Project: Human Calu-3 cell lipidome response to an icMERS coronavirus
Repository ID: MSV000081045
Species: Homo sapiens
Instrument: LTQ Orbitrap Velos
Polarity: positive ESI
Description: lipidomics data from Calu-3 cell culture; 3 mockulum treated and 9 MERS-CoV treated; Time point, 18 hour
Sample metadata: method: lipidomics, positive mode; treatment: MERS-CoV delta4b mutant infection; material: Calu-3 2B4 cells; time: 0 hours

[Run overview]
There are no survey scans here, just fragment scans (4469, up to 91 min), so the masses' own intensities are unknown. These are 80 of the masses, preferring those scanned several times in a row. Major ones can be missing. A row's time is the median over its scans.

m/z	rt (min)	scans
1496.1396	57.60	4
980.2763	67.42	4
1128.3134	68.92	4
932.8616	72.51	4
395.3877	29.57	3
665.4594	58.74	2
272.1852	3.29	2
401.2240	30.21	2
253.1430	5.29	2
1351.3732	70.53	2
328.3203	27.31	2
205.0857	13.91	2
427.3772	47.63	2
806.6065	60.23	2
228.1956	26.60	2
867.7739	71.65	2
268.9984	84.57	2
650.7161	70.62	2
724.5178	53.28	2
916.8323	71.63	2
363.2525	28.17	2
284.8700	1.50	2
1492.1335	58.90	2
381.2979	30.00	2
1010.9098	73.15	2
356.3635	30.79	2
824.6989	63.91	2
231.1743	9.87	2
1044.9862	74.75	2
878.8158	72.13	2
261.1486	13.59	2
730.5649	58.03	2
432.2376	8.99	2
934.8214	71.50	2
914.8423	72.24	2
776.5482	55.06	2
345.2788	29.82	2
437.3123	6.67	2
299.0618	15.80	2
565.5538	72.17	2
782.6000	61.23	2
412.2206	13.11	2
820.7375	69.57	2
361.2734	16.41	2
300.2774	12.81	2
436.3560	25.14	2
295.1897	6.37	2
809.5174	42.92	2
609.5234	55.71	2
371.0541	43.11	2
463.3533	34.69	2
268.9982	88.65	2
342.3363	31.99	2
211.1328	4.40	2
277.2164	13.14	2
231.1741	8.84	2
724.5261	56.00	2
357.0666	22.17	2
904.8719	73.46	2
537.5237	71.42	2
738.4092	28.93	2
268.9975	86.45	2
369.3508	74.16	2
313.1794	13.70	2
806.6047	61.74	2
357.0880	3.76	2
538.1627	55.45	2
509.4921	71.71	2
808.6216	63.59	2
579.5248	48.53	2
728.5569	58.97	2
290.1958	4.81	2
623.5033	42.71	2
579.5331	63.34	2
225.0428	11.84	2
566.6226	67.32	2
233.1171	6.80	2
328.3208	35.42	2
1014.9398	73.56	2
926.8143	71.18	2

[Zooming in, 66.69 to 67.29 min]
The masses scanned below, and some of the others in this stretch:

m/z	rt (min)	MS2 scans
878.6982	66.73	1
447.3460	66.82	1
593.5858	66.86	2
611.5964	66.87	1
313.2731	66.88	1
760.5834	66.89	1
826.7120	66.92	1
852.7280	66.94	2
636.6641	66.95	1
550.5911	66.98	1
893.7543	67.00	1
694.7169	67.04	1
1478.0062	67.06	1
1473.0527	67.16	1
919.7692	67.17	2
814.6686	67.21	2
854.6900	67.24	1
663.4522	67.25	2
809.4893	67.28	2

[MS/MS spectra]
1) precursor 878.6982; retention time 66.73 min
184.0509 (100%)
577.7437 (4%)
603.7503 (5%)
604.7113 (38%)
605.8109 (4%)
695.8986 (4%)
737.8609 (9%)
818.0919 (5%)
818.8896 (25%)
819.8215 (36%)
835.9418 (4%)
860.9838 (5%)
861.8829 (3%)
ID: A weak lead: PC 44:3, C52H98NO8P, [M+H-H2O]+.
Peak assignments:
  184.0509 C12H8O2+•

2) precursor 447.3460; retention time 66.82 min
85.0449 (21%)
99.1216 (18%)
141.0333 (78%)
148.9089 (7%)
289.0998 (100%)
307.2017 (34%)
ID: Best ion formula, uncertain: C28H47O4+. This scan alone may not settle the call. Much of the strong signal is not assigned to this ion.

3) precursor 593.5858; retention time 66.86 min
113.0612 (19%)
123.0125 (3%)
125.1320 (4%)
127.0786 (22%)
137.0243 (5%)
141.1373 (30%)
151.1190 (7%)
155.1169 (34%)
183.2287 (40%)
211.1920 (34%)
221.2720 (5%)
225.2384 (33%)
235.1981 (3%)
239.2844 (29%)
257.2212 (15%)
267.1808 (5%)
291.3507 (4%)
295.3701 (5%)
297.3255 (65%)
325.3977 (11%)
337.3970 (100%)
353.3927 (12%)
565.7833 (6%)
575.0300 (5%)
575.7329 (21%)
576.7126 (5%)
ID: Best ion formula, uncertain: C39H77O3+. This scan alone may not settle the call. Much of the strong signal is not assigned to this ion.

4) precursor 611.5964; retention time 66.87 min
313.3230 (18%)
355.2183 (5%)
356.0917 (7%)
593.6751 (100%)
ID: Likely inorganic or metal-containing ion.

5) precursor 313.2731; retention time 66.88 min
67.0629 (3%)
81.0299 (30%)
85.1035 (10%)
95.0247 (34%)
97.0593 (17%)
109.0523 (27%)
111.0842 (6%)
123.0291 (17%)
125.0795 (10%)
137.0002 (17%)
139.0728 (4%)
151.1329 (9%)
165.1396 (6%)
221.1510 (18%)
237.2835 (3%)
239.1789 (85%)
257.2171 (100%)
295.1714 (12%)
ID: Best ion formula, uncertain: C19H37O3+. This scan alone may not settle the call. Much of the strong signal is not assigned to this ion.

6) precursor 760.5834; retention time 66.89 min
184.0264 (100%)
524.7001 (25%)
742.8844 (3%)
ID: The ion is C42H83NO8P+. This scan alone may not settle the call. Much of the strong signal is not assigned to this ion.

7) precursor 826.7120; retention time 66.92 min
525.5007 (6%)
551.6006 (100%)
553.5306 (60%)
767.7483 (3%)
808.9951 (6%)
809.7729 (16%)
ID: The ion is C49H96NO8+. Likely class: Glycerolipids. This scan alone may not settle the call.

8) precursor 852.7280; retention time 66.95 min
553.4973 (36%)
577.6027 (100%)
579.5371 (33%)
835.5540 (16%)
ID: Best ion formula, uncertain: C51H98NO8+. This scan alone may not settle the call.

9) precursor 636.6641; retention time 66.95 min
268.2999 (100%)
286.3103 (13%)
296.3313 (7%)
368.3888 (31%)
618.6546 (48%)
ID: Tentatively N-[(2S,3R)-3-hydroxyoctadecan-2-yl]tetracosanamide, CCCCCCCCCCCCCCCCCCCCCCCC(=O)NC(C)C(O)CCCCCCCCCCCCCCC or a related isomer (C42H85NO2, [M+H]+).
Peak assignments:
  618.6546 C42H84NO+ loss of H2O
  368.3888 C24H50NO+
  296.3313 C20H42N+
  286.3103 C18H40NO+
  268.2999 C18H38N+

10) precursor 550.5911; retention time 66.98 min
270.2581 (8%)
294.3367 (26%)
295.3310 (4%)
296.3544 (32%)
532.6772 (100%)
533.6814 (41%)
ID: The ion is C37H76NO+. This scan alone may not settle the call.

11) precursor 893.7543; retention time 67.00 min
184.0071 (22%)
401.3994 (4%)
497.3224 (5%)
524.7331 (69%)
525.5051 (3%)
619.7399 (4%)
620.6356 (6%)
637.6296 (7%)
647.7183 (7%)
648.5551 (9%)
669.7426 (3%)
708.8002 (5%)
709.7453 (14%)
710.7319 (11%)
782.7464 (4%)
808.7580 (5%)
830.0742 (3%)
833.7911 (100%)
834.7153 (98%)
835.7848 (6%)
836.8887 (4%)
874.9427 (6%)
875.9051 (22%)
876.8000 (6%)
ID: Best ion formula, uncertain: C53H101N2O8+. Another ion of the same compound would help confirm this.

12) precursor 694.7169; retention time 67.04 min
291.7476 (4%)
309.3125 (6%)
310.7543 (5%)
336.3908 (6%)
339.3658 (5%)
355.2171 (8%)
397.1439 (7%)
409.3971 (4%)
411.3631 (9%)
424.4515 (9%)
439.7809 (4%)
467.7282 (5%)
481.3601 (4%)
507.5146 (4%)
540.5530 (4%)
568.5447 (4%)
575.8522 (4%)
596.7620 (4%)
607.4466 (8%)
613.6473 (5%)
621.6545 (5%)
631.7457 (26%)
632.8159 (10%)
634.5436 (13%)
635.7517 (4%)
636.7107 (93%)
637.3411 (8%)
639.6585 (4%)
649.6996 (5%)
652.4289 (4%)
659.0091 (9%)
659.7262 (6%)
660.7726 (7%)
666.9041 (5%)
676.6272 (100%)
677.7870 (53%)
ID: Likely inorganic or metal-containing ion.

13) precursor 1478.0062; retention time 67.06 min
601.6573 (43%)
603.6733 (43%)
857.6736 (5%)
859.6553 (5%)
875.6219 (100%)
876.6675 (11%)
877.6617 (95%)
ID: Best ion formula, uncertain: C81H148NaO17P2+. This scan alone may not settle the call. Much of the strong signal is not assigned to this ion.

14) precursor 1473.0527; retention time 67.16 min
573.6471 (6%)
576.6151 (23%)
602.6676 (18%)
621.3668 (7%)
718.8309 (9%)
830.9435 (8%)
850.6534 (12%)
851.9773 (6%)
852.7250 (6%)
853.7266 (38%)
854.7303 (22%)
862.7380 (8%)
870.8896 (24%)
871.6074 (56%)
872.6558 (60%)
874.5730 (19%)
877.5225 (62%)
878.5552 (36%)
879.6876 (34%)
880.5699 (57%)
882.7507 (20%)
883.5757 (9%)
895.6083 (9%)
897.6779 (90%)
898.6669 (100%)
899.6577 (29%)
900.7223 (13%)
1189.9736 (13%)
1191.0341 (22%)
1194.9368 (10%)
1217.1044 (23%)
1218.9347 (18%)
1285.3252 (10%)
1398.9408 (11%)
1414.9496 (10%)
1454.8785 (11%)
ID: Best ion formula, uncertain: C81H152NO17P2+. Much of the strong signal is not assigned to this ion.

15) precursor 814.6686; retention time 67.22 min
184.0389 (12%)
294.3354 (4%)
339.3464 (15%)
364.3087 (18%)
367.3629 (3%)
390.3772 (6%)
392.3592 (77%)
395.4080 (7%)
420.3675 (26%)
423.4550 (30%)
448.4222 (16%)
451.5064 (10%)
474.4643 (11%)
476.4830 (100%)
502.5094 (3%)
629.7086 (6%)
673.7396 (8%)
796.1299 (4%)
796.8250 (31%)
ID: The ion is C47H93NO7P+. This scan alone may not settle the call.

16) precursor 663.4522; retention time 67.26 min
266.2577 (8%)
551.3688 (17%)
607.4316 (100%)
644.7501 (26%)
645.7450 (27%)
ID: The ion is C42H64O4P+. This scan alone may not settle the call.

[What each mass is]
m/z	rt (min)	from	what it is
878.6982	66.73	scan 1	tentatively PC 44:3, C52H98NO8P [M+H-H2O]+
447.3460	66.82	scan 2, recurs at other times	tentatively C28H47O4+ (the spectrum may be mixed) (perhaps background, or a peak's tail)
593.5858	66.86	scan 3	tentatively C39H77O3+ (the spectrum may be mixed)
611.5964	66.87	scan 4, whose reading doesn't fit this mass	no label
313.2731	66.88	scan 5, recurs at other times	tentatively C19H37O3+ (the spectrum may be mixed) (perhaps background, or a peak's tail)
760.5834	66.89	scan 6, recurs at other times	probably C42H83NO8P+ (the spectrum may be mixed) (perhaps background, or a peak's tail)
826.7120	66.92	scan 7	probably C49H96NO8+
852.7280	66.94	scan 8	tentatively C51H98NO8+
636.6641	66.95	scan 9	tentatively N-[(2S,3R)-3-hydroxyoctadecan-2-yl]tetracosanamide or an isomer, C42H85NO2 [M+H]+
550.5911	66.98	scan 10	probably C37H76NO+
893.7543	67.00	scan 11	tentatively C53H101N2O8+
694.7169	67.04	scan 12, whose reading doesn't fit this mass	no label
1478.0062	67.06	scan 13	tentatively C81H148NaO17P2+ (the spectrum may be mixed)
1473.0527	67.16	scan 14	tentatively C81H152NO17P2+ (the spectrum may be mixed)
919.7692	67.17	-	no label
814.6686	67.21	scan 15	probably C47H93NO7P+
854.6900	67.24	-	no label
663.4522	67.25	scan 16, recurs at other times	probably C42H64O4P+ (perhaps background, or a peak's tail)
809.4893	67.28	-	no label